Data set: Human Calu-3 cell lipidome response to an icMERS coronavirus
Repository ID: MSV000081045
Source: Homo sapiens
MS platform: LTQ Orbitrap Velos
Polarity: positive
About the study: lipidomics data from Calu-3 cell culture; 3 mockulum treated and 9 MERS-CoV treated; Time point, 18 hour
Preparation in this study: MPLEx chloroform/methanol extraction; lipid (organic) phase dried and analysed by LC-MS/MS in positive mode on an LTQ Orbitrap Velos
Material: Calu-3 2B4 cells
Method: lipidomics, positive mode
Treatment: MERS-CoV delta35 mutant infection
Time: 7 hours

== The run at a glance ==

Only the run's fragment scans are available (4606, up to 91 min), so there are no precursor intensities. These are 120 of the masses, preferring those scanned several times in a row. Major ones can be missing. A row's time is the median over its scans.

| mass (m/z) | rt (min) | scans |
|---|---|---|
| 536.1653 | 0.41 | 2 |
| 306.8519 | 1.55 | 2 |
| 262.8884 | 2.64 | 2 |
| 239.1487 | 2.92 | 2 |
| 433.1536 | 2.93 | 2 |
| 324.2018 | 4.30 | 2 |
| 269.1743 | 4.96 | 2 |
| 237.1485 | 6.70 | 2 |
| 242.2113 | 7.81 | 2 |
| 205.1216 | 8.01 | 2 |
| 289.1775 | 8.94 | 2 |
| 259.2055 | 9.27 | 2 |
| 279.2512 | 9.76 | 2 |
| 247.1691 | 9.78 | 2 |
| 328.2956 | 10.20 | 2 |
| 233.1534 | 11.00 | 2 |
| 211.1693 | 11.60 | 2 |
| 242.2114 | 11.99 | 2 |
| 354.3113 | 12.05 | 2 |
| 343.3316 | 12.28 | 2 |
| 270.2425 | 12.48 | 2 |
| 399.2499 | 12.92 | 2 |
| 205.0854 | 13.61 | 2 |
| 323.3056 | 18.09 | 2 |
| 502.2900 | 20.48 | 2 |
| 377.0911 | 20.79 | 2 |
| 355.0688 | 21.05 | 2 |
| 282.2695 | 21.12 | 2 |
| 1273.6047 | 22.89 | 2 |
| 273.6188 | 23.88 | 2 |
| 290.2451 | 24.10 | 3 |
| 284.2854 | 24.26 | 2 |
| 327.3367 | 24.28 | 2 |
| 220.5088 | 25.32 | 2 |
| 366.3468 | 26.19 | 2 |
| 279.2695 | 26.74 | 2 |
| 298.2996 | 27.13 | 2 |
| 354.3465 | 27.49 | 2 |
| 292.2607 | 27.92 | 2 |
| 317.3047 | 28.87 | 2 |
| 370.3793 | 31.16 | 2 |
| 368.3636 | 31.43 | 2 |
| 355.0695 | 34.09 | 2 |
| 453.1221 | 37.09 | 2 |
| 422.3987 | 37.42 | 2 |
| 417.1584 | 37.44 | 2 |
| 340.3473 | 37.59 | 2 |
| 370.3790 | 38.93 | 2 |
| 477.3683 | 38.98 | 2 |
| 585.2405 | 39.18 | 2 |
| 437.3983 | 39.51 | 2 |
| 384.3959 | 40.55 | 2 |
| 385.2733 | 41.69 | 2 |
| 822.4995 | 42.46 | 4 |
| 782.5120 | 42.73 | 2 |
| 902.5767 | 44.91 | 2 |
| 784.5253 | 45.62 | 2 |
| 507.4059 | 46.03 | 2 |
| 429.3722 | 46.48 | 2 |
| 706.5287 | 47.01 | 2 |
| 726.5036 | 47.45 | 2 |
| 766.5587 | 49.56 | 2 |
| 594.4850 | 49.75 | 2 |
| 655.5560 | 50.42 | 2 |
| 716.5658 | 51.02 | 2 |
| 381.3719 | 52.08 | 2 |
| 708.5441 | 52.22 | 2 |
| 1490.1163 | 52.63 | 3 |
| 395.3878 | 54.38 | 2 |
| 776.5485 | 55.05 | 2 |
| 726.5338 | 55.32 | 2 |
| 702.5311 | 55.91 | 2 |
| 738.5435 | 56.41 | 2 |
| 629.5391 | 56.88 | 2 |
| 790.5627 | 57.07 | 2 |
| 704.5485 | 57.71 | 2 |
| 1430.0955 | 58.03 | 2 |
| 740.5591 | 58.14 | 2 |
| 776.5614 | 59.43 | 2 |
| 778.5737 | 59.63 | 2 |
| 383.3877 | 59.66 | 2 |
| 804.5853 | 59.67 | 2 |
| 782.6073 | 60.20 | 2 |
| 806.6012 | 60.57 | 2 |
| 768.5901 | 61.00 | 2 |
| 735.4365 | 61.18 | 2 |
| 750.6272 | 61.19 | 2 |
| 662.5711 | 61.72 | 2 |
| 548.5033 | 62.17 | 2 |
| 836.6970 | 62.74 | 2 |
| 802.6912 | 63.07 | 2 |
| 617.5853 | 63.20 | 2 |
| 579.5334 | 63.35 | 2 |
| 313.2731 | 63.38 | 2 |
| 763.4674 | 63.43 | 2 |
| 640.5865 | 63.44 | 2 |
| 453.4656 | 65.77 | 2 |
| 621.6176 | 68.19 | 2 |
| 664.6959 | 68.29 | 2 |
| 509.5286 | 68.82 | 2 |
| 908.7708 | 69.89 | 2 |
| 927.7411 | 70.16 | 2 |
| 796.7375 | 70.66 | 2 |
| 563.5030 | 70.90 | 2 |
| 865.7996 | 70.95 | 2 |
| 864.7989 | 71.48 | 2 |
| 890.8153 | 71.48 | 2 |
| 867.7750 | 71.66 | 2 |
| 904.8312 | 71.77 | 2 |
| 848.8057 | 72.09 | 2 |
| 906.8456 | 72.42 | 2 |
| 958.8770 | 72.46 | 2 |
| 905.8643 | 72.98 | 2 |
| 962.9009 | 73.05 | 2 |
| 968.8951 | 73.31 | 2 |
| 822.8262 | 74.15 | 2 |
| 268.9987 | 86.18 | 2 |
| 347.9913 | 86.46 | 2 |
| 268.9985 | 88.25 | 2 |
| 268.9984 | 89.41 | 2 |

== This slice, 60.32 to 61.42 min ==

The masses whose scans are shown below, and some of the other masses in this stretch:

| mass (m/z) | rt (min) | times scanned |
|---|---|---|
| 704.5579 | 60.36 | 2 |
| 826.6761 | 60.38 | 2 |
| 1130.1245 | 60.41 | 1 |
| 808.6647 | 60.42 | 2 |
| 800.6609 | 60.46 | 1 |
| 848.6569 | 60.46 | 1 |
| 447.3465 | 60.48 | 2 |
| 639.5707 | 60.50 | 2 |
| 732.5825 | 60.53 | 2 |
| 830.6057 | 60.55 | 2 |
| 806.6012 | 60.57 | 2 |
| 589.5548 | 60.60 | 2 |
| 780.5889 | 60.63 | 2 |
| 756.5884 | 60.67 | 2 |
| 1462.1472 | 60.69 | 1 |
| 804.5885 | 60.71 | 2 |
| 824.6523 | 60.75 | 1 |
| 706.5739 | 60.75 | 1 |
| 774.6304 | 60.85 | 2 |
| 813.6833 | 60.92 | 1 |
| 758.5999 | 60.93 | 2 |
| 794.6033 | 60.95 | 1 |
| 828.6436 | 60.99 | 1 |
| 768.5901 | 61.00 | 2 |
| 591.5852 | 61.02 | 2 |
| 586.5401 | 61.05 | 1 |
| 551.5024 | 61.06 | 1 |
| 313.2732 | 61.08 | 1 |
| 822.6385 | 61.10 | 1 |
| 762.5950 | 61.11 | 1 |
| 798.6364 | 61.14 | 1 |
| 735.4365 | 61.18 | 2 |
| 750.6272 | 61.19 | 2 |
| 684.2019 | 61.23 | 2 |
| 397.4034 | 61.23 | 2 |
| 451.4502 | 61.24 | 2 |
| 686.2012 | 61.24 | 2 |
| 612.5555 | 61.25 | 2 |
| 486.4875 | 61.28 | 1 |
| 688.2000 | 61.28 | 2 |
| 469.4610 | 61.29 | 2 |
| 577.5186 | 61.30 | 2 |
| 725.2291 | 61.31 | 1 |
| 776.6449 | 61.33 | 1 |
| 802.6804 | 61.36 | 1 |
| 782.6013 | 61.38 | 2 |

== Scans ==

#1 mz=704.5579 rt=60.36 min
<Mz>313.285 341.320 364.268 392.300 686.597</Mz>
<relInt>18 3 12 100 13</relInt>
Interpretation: Composition C39H79NO7P+; not identified further. A better scan would help confirm this.

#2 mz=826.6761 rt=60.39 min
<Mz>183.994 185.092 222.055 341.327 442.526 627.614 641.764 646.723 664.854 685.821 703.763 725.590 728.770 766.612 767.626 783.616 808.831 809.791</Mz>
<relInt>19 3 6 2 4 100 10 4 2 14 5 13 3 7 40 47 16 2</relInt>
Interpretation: Tentatively the lipid HexCer 42:1;O4 (C48H93NO10, [M+H-H2O]+). A better scan would help confirm this.
Annotated peaks:
- m/z 767.626 C45H85NO8+•
- m/z 725.590 C43H81O8+
- m/z 222.055 C14H8NO2+

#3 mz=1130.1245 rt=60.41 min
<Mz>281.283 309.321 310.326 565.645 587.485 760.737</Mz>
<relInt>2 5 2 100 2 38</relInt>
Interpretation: Tentative composition C72H145N4O4+. Another ion of the same compound would help confirm this. Some main peaks are unassigned, so the spectrum may be mixed.

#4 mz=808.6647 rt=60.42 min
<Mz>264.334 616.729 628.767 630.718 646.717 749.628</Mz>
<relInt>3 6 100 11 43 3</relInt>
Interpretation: Composition C48H90NO8+; not identified further. A better scan would help confirm this. Some main peaks are unassigned, so the spectrum may be mixed.

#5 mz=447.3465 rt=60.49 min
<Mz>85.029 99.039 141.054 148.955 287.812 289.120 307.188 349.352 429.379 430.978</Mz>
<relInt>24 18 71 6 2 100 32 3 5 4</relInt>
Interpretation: Tentative composition C28H47O4+.

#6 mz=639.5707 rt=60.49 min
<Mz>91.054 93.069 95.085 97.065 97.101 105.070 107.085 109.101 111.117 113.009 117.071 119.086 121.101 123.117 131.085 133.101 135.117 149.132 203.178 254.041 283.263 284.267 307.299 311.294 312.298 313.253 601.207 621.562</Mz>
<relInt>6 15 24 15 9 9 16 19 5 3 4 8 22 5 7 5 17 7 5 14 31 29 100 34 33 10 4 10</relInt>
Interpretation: Tentative composition C43H75O3+.
Annotated peaks:
- m/z 621.562 C43H73O2+ loss of H2O
- m/z 313.253 C22H33O+
- m/z 311.294 C20H39O2+
- m/z 307.299 C21H39O+
- m/z 283.263 C18H35O2+
- m/z 149.132 C11H17+
- m/z 135.117 C10H15+
- m/z 133.101 C10H13+
- m/z 131.085 C10H11+
- m/z 123.117 C9H15+
- m/z 121.101 C9H13+
- m/z 119.086 C9H11+
- m/z 117.071 C9H9+
- m/z 111.117 C8H15+
- m/z 109.101 C8H13+
- m/z 107.085 C8H11+
- m/z 105.070 C8H9+
- m/z 97.101 C7H13+
- m/z 97.065 C6H9O+
- m/z 95.085 C7H11+
- m/z 93.069 C7H9+
- m/z 91.054 C7H7+

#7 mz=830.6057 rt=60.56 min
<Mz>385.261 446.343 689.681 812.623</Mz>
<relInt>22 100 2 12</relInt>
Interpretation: Composition C49H85NO7P+; not identified further. Class: Glycerophospholipids. A better scan would help confirm this.
Annotated peaks:
- m/z 446.343 C31H44NO+
- m/z 385.261 C24H35NO3+•

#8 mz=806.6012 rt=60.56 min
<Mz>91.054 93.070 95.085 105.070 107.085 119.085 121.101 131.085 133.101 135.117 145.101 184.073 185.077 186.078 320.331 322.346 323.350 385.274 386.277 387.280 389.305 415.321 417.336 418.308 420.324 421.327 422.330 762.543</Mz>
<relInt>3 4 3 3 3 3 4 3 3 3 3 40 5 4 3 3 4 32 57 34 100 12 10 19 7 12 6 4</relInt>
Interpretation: Tentative composition C47H85NO7P+.
Annotated peaks:
- m/z 420.324 C22H47NO4P+
- m/z 418.308 C22H45NO4P+
- m/z 417.336 C27H45O3+
- m/z 415.321 C27H43O3+
- m/z 389.305 C25H41O3+
- m/z 385.274 C25H37O3+
- m/z 184.073 C5H15NO4P+
- m/z 93.070 C7H9+

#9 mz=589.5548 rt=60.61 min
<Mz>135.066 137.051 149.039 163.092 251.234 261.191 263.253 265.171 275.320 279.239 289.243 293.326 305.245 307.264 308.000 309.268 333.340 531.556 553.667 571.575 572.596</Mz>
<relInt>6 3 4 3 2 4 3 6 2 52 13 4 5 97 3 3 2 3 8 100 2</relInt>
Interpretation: Composition C39H73O3+; not identified further. A better scan would help confirm this.

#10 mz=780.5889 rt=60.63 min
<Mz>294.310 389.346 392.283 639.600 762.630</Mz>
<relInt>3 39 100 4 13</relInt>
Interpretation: Tentative composition C45H83NO7P+. Class: Glycerophospholipids.

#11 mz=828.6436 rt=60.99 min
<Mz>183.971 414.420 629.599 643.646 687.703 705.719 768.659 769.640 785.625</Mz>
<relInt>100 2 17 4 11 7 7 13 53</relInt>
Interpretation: Tentative composition C47H91NO8P+. A better scan would help confirm this. Some main peaks are unassigned, so the spectrum may be mixed.

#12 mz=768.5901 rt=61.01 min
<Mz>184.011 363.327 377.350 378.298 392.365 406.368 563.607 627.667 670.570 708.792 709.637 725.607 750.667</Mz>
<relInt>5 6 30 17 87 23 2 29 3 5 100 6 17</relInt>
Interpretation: Tentative composition C44H83NO7P+. A better scan would help confirm this. Some main peaks are unassigned, so the spectrum may be mixed.

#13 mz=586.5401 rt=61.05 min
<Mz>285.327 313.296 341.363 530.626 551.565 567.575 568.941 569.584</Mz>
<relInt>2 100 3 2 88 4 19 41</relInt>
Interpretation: Tentative composition C35H72NO5+. A better scan would help confirm this. Some main peaks are unassigned, so the spectrum may be mixed.

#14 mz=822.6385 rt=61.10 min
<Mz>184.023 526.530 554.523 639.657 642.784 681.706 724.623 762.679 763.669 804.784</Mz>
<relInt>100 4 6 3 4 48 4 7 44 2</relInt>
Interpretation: Tentative composition C48H89NO7P+. A better scan would help confirm this.

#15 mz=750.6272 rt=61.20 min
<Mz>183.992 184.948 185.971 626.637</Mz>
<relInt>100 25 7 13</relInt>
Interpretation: Candidate ion formulas, none certain: C42H90NO5P2+, score 0.11.

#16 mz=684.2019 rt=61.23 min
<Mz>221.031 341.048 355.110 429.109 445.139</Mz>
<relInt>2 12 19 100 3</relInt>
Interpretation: Likely siloxane background ion. A better scan would help confirm this.

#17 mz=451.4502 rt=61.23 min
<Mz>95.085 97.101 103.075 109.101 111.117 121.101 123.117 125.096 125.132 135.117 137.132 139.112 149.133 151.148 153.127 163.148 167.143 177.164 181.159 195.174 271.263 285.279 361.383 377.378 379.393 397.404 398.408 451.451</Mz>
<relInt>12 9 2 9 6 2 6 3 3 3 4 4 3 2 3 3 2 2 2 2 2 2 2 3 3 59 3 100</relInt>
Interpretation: Tentative composition C30H59O2+. Another ion of the same compound would help confirm this.
Annotated peaks:
- m/z 451.451 precursor
- m/z 397.404 C26H53O2+ loss of C4H6
- m/z 379.393 C26H51O+ loss of C4H8O
- m/z 377.378 C26H49O+ loss of C4H10O
- m/z 167.143 C11H19O+
- m/z 163.148 C12H19+
- m/z 153.127 C10H17O+
- m/z 149.133 C11H17+
- m/z 139.112 C9H15O+
- m/z 137.132 C10H17+
- m/z 135.117 C10H15+
- m/z 125.132 C9H17+
- m/z 125.096 C8H13O+
- m/z 123.117 C9H15+
- m/z 111.117 C8H15+
- m/z 109.101 C8H13+
- m/z 103.075 C5H11O2+
- m/z 97.101 C7H13+
- m/z 95.085 C7H11+

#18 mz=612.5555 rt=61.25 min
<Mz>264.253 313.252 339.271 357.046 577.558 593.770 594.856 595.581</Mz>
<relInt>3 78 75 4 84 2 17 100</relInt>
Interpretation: Tentative composition C37H74NO5+. Some main peaks are unassigned, so the spectrum may be mixed.

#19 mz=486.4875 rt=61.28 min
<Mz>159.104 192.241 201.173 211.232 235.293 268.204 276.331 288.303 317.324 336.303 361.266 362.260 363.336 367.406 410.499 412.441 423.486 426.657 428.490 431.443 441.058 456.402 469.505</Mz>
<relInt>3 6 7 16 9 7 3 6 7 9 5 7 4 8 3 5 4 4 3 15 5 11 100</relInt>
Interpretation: Tentative composition C30H64NO3+. A better scan would help confirm this.

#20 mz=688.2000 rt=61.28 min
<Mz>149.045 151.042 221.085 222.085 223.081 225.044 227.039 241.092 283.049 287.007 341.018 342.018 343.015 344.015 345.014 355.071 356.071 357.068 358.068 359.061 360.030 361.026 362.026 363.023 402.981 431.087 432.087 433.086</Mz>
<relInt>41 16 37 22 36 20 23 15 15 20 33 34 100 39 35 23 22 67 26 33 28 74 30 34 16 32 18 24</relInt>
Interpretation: By mass alone: 149.045 C5H9O5+.

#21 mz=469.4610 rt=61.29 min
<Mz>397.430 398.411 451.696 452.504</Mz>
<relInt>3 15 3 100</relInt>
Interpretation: Tentative composition C30H61O3+. A better scan would help confirm this. Some main peaks are unassigned, so the spectrum may be mixed.

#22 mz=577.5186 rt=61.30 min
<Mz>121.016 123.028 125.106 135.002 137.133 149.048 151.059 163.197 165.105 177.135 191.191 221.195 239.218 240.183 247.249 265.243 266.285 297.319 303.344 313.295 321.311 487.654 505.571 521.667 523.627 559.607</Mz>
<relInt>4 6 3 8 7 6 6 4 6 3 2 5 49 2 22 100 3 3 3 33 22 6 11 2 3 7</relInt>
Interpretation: Tentative composition C37H69O4+. A better scan would help confirm this.

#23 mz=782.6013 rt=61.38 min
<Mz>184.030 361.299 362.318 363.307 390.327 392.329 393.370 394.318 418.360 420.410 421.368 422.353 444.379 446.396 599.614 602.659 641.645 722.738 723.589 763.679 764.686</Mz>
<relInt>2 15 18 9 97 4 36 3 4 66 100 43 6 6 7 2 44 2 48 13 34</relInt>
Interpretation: Tentatively the lipid PE 40:2 (C45H86NO8P, [M+H-H2O]+). A better scan would help confirm this.
Annotated peaks:
- m/z 599.614 C42H79O+
- m/z 421.368 C27H49O3+

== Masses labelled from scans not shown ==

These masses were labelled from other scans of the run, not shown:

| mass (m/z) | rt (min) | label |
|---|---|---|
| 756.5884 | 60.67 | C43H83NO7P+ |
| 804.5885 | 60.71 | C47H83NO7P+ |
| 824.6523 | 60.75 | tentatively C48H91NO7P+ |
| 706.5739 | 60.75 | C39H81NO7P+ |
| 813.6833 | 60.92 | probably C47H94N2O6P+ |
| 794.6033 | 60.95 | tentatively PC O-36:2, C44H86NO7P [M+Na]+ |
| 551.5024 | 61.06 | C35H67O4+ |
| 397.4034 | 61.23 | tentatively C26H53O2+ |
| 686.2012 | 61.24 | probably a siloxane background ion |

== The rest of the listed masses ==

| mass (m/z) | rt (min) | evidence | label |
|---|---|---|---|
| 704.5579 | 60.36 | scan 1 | probably C39H79NO7P+ |
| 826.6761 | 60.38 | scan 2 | tentatively HexCer 42:1;O4, C48H93NO10 [M+H-H2O]+ |
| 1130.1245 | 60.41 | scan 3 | tentatively C72H145N4O4+ (the spectrum may be mixed) |
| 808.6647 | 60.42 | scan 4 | probably C48H90NO8+ (the spectrum may be mixed) |
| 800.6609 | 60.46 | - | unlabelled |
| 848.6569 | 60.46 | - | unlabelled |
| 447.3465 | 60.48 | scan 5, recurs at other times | tentatively C28H47O4+ (perhaps background, or a peak's tail) |
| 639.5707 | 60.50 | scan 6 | tentatively C43H75O3+ |
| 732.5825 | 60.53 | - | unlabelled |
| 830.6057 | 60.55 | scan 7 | probably C49H85NO7P+ |
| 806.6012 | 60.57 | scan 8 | tentatively C47H85NO7P+ |
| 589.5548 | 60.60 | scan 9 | probably C39H73O3+ |
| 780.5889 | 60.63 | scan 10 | tentatively C45H83NO7P+ |
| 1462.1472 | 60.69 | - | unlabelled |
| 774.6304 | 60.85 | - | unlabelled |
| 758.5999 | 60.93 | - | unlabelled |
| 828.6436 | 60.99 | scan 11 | tentatively C47H91NO8P+ (the spectrum may be mixed) |
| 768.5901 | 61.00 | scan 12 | tentatively C44H83NO7P+ (the spectrum may be mixed) |
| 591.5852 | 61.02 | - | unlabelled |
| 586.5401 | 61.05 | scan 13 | tentatively C35H72NO5+ (the spectrum may be mixed) |
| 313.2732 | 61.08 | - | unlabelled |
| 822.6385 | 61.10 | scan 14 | tentatively C48H89NO7P+ |
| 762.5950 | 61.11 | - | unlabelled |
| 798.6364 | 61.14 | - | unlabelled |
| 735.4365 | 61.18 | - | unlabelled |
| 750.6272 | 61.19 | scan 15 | unlabelled |
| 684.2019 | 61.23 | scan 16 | probably a siloxane background ion |
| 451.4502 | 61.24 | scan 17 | tentatively C30H59O2+ |
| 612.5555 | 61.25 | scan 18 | tentatively C37H74NO5+ (the spectrum may be mixed) |
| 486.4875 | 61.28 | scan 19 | tentatively C30H64NO3+ |
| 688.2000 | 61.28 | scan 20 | unlabelled |
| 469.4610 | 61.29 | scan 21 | tentatively C30H61O3+ (the spectrum may be mixed) |
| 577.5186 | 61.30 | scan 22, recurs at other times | tentatively C37H69O4+ (perhaps background, or a peak's tail) |
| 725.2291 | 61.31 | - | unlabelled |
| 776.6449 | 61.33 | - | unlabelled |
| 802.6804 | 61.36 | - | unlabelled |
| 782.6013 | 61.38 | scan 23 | tentatively PE 40:2, C45H86NO8P [M+H-H2O]+ |